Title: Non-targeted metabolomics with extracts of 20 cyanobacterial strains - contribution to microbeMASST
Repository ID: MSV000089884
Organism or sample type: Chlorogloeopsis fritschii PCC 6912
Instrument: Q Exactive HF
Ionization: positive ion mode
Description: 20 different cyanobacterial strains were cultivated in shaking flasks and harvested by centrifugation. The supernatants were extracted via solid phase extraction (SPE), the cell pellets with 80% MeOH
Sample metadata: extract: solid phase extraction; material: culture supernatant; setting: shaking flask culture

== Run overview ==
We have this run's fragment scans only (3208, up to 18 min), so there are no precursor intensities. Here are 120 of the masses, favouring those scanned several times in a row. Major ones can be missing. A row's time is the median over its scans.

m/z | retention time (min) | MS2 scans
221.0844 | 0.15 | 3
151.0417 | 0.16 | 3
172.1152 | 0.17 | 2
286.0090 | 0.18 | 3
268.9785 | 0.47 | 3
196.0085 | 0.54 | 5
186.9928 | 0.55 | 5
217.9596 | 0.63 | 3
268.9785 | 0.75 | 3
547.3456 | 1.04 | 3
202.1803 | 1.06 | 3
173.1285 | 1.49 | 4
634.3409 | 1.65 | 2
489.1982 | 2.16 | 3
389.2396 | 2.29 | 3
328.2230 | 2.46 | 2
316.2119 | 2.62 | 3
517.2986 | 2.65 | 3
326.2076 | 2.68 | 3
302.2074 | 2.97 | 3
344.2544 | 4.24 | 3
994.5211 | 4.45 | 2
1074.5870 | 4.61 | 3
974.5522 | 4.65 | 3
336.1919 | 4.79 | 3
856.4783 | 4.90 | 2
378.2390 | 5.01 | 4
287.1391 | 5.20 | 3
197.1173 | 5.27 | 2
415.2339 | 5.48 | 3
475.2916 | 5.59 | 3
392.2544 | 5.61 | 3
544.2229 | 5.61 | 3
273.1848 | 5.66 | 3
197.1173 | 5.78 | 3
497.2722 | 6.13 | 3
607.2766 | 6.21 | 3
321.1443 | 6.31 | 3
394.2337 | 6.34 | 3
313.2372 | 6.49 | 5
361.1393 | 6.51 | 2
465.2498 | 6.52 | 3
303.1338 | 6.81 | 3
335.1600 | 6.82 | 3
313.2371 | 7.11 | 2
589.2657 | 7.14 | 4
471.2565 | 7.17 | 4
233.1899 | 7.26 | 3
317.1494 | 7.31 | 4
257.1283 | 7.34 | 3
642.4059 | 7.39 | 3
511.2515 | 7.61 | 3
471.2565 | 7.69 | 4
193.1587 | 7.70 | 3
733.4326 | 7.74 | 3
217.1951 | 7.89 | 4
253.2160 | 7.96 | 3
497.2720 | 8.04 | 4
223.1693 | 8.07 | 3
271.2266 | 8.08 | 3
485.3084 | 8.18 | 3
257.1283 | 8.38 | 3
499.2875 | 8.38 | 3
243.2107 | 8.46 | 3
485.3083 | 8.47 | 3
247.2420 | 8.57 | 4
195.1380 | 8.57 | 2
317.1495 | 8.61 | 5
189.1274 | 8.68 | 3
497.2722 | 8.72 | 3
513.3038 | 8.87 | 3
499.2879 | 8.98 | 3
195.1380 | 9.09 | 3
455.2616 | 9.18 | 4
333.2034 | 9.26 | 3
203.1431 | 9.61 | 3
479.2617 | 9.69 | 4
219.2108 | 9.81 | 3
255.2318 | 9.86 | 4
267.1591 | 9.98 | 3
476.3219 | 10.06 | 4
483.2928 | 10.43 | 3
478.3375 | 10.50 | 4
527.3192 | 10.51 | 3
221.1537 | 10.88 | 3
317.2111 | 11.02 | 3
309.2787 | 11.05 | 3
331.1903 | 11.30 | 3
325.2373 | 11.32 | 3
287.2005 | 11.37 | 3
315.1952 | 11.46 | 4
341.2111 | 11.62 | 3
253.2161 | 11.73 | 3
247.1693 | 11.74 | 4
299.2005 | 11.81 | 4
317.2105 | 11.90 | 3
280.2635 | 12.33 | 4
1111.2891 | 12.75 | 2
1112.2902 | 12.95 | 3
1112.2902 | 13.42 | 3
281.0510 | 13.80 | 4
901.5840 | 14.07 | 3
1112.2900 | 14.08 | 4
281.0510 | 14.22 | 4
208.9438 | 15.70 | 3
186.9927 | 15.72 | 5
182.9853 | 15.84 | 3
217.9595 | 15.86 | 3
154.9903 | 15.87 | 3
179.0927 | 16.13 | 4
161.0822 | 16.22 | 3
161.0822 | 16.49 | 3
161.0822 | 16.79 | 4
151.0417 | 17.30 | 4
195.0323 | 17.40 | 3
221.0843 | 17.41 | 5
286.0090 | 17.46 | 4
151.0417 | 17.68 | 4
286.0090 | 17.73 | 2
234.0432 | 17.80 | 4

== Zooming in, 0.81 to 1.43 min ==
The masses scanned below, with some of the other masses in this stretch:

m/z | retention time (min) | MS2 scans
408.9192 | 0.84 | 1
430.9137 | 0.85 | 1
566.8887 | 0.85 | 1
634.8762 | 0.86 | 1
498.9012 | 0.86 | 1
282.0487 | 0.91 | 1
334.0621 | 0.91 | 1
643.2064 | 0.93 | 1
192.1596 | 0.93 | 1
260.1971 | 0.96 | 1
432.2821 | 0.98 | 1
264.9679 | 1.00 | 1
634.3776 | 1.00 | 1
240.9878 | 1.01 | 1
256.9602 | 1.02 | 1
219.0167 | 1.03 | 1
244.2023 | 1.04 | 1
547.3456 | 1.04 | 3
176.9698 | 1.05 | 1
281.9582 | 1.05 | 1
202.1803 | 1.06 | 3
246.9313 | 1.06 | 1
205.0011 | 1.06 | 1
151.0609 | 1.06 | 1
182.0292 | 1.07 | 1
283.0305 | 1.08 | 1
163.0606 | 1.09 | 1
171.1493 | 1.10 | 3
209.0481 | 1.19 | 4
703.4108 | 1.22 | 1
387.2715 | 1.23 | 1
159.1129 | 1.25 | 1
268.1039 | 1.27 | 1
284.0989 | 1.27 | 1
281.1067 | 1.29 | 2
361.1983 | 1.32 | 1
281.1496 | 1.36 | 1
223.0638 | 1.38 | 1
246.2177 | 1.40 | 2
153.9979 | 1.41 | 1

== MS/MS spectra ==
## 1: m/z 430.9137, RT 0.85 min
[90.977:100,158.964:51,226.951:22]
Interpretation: Reads as salt cluster ion. Estimated probability 0.84.

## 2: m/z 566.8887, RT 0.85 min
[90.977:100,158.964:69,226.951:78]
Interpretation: Reads as salt cluster ion. Estimated probability 0.80.

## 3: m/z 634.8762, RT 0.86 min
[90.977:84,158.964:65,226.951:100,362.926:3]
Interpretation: Reads as salt cluster ion. Estimated probability 0.80.

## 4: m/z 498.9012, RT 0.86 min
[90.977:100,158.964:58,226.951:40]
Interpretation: Reads as salt cluster ion. Estimated probability 0.96.

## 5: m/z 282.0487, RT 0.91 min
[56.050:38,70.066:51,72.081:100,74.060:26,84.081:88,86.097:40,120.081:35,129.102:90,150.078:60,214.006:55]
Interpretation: Small ions: 150.078 C6H8N5+, 129.102 C6H13N2O+, 74.060 C3H8NO+, 72.081 C4H10N+, 70.066 C4H8N+. No formula scored well. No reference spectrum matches.

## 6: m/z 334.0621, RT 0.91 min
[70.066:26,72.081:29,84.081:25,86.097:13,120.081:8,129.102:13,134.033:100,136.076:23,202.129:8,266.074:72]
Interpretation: Small ions: 129.102 C6H13N2O+, 120.081 C8H10N+, 86.097 C5H12N+, 84.081 C5H10N+, 72.081 C4H10N+, 70.066 C4H8N+. No formula scored well. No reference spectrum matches.

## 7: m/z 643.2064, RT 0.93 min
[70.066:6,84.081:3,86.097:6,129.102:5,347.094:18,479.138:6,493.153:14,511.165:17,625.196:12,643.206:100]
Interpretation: Ion C27H33F2N4O12+; neutral C27H32F2N4O12, RDBE 13; structure open.
Peak formulas, by exact mass: 643.206 precursor | 625.196 C27H31F2N4O11+ (loss of H2O) | 511.165 C22H25F2N4O8+ | 129.102 C6H13N2O+ | 86.097 C5H12N+ | 84.081 C5H10N+ | 70.066 C4H8N+

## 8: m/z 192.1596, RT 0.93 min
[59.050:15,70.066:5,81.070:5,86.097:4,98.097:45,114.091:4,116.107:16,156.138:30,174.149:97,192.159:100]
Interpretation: Level 2: Triisopropanolamine | C9H21NO3 | [M+H]+ | CC(O)CN(CC(C)O)CC(C)O.
Peak formulas, by exact mass: 192.159 precursor | 174.149 C9H20NO2+ (loss of H2O) | 156.138 C9H18NO+ (loss of 2 H2O) | 116.107 C6H14NO+ (loss of C3H8O2) | 114.091 C6H12NO+ | 98.097 C6H12N+ | 81.070 C6H9+ | 59.050 C3H7O+

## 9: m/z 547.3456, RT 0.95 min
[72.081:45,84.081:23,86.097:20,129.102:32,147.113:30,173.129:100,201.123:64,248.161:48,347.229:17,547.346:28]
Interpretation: C24H47N6O8+; most likely C24H46N6O8 as [M+H]+. No structure assigned. Estimated probability 0.99. Likely class: Carboxylic acids and derivatives.
Peak formulas, by exact mass: 547.346 precursor | 347.229 C15H31N4O5+ | 248.161 C10H22N3O4+ | 201.123 C9H17N2O3+ | 173.129 C8H17N2O2+ | 147.113 C6H15N2O2+ | 129.102 C6H13N2O+ | 86.097 C5H12N+ | 84.081 C5H10N+ | 72.081 C4H10N+

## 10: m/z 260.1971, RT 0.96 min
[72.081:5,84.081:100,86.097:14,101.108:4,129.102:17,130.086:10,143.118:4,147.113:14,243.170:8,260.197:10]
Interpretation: [M+H]+, C12H25N3O3, CC(C)CC(NC(=O)C(N)CCCCN)C(=O)O, H-Lys-Leu-OH [level 2] Alternative with the same formula: Lysyl-Isoleucine (CCC(C)C(NC(=O)C(N)CCCCN)C(=O)O). Class: Organic acids and derivatives / Carboxylic acids and derivatives.
Peak formulas, by exact mass: 260.197 precursor | 243.170 C12H23N2O3+ (loss of NH3) | 147.113 C6H15N2O2+ | 130.086 C6H12NO2+ | 129.102 C6H13N2O+ | 101.108 C5H13N2+ | 86.097 C5H12N+ | 84.081 C5H10N+

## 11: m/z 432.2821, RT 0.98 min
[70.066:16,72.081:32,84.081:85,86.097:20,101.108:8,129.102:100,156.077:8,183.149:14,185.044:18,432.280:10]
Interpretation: C19H38N5O6+; most likely C19H37N5O6 as [M+H]+. No structure assigned. Estimated probability 0.91. Likely class: Polypeptides.
Peak formulas, by exact mass: 432.280 precursor | 185.044 C6H7N3O4+• | 183.149 C10H19N2O+ | 156.077 C6H10N3O2+ | 129.102 C6H13N2O+ | 101.108 C5H13N2+ | 86.097 C5H12N+ | 84.081 C5H10N+ | 72.081 C4H10N+ | 70.066 C4H8N+

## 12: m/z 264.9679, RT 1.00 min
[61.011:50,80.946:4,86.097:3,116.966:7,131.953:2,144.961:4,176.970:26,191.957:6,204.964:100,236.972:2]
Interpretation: Reads as inorganic or metal-containing ion. Estimated probability 0.80.

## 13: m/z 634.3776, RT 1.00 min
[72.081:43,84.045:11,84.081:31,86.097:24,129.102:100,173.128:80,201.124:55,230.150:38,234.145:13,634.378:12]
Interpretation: Small ions: 173.128 C8H17N2O2+, 129.102 C6H13N2O+, 86.097 C5H12N+, 84.081 C5H10N+, 84.045 C4H6NO+, 72.081 C4H10N+. No formula scored well. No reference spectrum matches.

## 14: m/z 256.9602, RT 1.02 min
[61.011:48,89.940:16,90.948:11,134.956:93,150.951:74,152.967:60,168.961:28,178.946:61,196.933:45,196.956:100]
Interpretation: Reads as inorganic or metal-containing ion. Estimated probability 0.80.

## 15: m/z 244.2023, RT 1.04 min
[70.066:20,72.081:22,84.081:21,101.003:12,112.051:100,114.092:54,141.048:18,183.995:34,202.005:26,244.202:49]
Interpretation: Tentative composition C12H26N3O2+. A better scan would help confirm this. Estimated probability 0.84.
Peak formulas, by exact mass: 244.202 precursor | 114.092 C6H12NO+ | 112.051 C4H6N3O+ | 84.081 C5H10N+ | 72.081 C4H10N+ | 70.066 C4H8N+

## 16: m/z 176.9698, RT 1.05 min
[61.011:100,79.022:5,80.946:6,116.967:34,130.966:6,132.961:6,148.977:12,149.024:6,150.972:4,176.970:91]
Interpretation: Reads as inorganic or metal-containing ion. Estimated probability 0.80.

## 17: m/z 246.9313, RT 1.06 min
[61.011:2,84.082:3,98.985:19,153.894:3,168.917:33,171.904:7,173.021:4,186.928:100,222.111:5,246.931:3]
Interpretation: Reads as inorganic or metal-containing ion. Estimated probability 0.80.

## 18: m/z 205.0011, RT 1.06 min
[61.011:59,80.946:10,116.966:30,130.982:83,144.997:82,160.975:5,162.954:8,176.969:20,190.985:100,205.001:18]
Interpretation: Reads as inorganic or metal-containing ion. Estimated probability 0.80.

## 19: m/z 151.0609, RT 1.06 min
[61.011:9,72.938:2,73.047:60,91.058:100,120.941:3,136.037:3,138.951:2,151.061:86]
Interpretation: Tentative composition C6H15S2+. Estimated probability 0.65.
Chance of each structure for C6H15S2 [M]+: CC[S+](CC)CCS (in silico) 0.20 | other 0.80
Peak formulas, by exact mass: 151.061 precursor | 91.058 C4H11S+ (loss of C2H4S) | 61.011 C2H5S+ (loss of C4H10S)

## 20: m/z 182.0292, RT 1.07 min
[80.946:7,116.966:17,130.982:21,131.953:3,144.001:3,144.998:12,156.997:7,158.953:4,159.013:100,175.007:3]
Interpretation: Reads as inorganic or metal-containing ion. A better scan would help confirm this. Estimated probability 0.78.

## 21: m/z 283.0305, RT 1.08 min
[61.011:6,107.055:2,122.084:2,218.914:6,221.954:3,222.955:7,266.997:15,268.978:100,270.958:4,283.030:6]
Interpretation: Reads as inorganic or metal-containing ion. Estimated probability 0.80.

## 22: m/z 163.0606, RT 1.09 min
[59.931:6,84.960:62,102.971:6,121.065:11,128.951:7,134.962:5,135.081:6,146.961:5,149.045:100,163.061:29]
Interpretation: Reads as siloxane background ion. Estimated probability 0.95.

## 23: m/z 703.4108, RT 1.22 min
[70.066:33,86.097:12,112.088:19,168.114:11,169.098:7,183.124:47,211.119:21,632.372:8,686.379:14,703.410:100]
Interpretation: Small ions: 169.098 C8H13N2O2+, 168.114 C8H14N3O+, 112.088 C5H10N3+, 86.097 C5H12N+. No formula scored well. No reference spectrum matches.

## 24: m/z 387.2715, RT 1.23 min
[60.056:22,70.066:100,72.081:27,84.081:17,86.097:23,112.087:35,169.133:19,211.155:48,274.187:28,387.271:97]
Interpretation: C17H35N6O4+; most likely C17H34N6O4 as [M+H]+. No structure assigned. Estimated probability 0.98. Likely class: Polypeptides.
Chance of each structure for C17H34N6O4 [M+H]+: Arg-Val-Ile, CCC(C)C(NC(=O)C(NC(=O)C(N)CCCN=C(N)N)C(C)C)C(=O)O 0.17 | Arg-Val-Leu, CC(C)CC(NC(=O)C(NC(=O)C(N)CCCN=C(N)N)C(C)C)C(=O)O 0.09 | other 0.74
Peak formulas, by exact mass: 387.271 precursor | 274.187 C11H24N5O3+ | 211.155 C10H19N4O+ | 169.133 C9H17N2O+ | 112.087 C5H10N3+ | 86.097 C5H12N+ | 84.081 C5H10N+ | 72.081 C4H10N+ | 70.066 C4H8N+

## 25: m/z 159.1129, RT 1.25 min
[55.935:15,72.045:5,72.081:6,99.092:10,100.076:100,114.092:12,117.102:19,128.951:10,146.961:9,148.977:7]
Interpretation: Tentatively N-(3-acetamidopropyl)acetamide, CC(=O)NCCCNC(C)=O (C7H14N2O2, [M+H]+). Estimated probability 0.68. Likely class: Carboxylic acids and derivatives.
Chance of each structure for C7H14N2O2 [M+H]+: N-(3-acetamidopropyl)acetamide, CC(=O)NCCCNC(C)=O 0.68 | other 0.32
Peak formulas, by exact mass: 117.102 C5H13N2O+ (loss of C2H2O) | 114.092 C6H12NO+ (loss of CH3NO) | 100.076 C5H10NO+ (loss of C2H5NO) | 99.092 C5H11N2+ (loss of C2H4O2) | 72.081 C4H10N+ (loss of C3H5NO2) | 72.045 C3H6NO+ (loss of C4H9NO)

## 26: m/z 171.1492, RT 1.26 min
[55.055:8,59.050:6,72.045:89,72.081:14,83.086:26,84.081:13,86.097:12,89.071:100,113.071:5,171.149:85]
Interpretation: C9H19N2O+; most likely C9H18N2O as [M+H]+. No structure assigned. Estimated probability 0.88.
Chance of each structure for C9H18N2O [M+H]+: 3-Cyclohexyl-1,1-dimethylurea, CN(C)C(=O)NC1CCCCC1 0.27 | other 0.73
Peak formulas, by exact mass: 171.149 precursor | 113.071 C5H9N2O+ (loss of C4H10) | 89.071 C3H9N2O+ (loss of C6H10) | 86.097 C5H12N+ (loss of C4H7NO) | 84.081 C5H10N+ (loss of C4H9NO) | 83.086 C6H11+ (loss of C3H8N2O) | 72.081 C4H10N+ (loss of C5H9NO) | 72.045 C3H6NO+ (loss of C6H13N) | 59.050 C3H7O+ | 55.055 C4H7+

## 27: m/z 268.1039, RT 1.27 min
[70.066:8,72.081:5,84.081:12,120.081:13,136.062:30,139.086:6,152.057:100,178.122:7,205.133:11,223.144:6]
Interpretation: C10H14N5O4+; most likely C10H13N5O4 as [M+H]+. No structure assigned. Estimated probability 0.96. Likely class: Purine nucleosides.
Chance of each structure for C10H13N5O4 [M+H]+: 2'-Deoxyguanosine, N=c1nc(O)c2ncn(C3CC(O)C(CO)O3)c2[nH]1 0.20 | O=c1[nH]c(NC2CC(O)C(CO)O2)nc2nc[nH]c12 0.04 | other 0.76
Peak formulas, by exact mass: 152.057 C5H6N5O+ | 139.086 C7H11N2O+ | 136.062 C5H6N5+ | 120.081 C8H10N+ | 84.081 C5H10N+ | 72.081 C4H10N+ | 70.066 C4H8N+

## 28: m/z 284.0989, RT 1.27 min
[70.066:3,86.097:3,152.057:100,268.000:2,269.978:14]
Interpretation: Tentatively Guanosine, Nc1nc2c(ncn2C2OC(CO)C(O)C2O)c(=O)[nH]1 (C10H13N5O5, [M+H]+). Estimated probability 0.65. Likely class: Purine nucleosides.
Chance of each structure for C10H13N5O5 [M+H]+: Guanosine, Nc1nc2c(ncn2C2OC(CO)C(O)C2O)c(=O)[nH]1 0.65 | other 0.35
Peak formulas, by exact mass: 152.057 C5H6N5O+

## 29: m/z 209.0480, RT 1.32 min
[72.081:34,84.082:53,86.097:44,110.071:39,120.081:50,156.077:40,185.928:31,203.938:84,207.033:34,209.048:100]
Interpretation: Reads as inorganic or metal-containing ion. A better scan would help confirm this. Estimated probability 0.78.

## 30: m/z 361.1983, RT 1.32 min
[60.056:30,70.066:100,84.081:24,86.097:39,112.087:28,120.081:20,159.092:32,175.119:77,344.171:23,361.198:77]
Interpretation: C17H25N6O3+; most likely C17H24N6O3 as [M+H]+. No structure assigned. Estimated probability 0.94. Likely class: Carboxylic acids and derivatives.
Chance of each structure for C17H24N6O3 [M+H]+: N=C(N)NCCCC(N)C(=O)NC(Cc1c[nH]c2ccccc12)C(=O)O 0.19 | other 0.81
Peak formulas, by exact mass: 361.198 precursor | 175.119 C6H15N4O2+ | 159.092 C10H11N2+ | 120.081 C8H10N+ | 112.087 C5H10N3+ | 86.097 C5H12N+ | 84.081 C5H10N+ | 70.066 C4H8N+

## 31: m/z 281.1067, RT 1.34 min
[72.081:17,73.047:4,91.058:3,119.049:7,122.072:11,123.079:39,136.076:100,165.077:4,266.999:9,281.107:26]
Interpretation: Tentatively Cc1ncc(Cn2c(C)c(CCO)sc2=O)c(N)n1 (C12H16N4O2S, [M+H]+). A better scan would help confirm this. Estimated probability 0.60.
Chance of each structure for C12H16N4O2S [M+H]+: Cc1ncc(Cn2c(C)c(CCO)sc2=O)c(N)n1 0.60 | other 0.40
Peak formulas, by exact mass: 281.107 precursor | 165.077 C7H9N4O+ | 136.076 C8H10NO+ | 123.079 C6H9N3+• | 122.072 C6H8N3+ | 119.049 C8H7O+ | 72.081 C4H10N+

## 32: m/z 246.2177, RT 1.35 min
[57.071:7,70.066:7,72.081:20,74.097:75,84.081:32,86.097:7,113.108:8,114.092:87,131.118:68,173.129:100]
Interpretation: Candidate ion formulas, none certain: C12H28N3O2+ 0.79. Top candidate: [M+H]+ of C12H27N3O2. If C12H28N3O2+: fragment formulas: 173.129 C8H17N2O2+, 131.118 C6H15N2O+, 114.092 C6H12NO+, 113.108 C6H13N2+, 86.097 C5H12N+, 84.081 C5H10N+, 74.097 C4H12N+, 72.081 C4H10N+, 70.066 C4H8N+, 57.071 C4H9+. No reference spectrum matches.

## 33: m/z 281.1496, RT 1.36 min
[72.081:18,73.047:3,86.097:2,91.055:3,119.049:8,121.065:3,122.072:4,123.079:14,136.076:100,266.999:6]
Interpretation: [M+H]+, C14H20N2O4, CC(C)C(NC(=O)C(N)Cc1ccc(O)cc1)C(=O)O, Tyrosyl-Valine [level 2]. Class: Organic acids and derivatives / Carboxylic acids and derivatives.
Peak formulas, by exact mass: 136.076 C8H10NO+ tyrosine immonium | 121.065 C8H9O+ | 119.049 C8H7O+ | 91.055 C7H7+ benzyl/tropylium | 86.097 C5H12N+ | 72.081 C4H10N+ valine immonium

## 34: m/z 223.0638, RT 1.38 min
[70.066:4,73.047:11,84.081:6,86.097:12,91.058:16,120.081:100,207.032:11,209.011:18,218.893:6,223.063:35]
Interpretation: Small ions: 120.081 C8H10N+, 84.081 C5H10N+. No formula scored well. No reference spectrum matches.

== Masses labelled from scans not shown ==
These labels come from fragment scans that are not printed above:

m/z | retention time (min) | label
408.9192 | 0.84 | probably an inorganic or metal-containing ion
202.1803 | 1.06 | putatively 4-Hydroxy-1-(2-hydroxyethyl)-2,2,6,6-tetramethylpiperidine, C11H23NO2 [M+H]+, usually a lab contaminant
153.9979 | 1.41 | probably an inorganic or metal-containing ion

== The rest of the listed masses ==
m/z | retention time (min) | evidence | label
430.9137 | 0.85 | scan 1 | probably a salt cluster ion
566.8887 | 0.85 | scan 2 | probably a salt cluster ion
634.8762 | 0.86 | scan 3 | probably a salt cluster ion
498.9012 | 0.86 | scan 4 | probably a salt cluster ion
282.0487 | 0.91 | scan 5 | unknown
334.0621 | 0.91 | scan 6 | unknown
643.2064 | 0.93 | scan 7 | C27H33F2N4O12+
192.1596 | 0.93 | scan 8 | putatively Triisopropanolamine, C9H21NO3 [M+H]+, usually a lab contaminant
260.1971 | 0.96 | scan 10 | putatively H-Lys-Leu-OH or an isomer, C12H25N3O3 [M+H]+
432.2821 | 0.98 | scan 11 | probably C19H37N5O6 [M+H]+
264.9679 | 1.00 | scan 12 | probably an inorganic or metal-containing ion
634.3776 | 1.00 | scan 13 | unknown
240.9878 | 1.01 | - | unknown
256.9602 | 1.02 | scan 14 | probably an inorganic or metal-containing ion
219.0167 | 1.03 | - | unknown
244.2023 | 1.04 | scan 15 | tentatively C12H26N3O2+
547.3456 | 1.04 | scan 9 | probably C24H46N6O8 [M+H]+
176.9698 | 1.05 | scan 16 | probably an inorganic or metal-containing ion
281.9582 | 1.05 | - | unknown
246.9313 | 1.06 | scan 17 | probably an inorganic or metal-containing ion
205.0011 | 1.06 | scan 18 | probably an inorganic or metal-containing ion
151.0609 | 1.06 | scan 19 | tentatively C6H15S2+
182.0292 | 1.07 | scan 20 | probably an inorganic or metal-containing ion
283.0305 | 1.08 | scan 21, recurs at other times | probably an inorganic or metal-containing ion (perhaps background, or a peak's tail)
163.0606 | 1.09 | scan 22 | probably a siloxane background ion
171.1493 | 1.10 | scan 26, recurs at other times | probably C9H18N2O [M+H]+ (perhaps background, or a peak's tail)
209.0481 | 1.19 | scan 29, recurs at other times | probably an inorganic or metal-containing ion (perhaps background, or a peak's tail)
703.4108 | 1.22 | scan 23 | unknown
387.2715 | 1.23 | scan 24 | probably C17H34N6O4 [M+H]+
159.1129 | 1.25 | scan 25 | tentatively N-(3-acetamidopropyl)acetamide, C7H14N2O2 [M+H]+
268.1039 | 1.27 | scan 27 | probably C10H13N5O4 [M+H]+
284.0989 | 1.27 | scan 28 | tentatively Guanosine, C10H13N5O5 [M+H]+
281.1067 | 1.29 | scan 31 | tentatively Cc1ncc(Cn2c(C)c(CCO)sc2=O)c(N)n1, C12H16N4O2S [M+H]+
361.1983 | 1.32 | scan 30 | probably C17H24N6O3 [M+H]+
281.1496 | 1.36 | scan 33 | putatively Tyrosyl-Valine, C14H20N2O4 [M+H]+
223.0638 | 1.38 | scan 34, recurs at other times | unknown (perhaps background, or a peak's tail)
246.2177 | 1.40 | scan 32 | unknown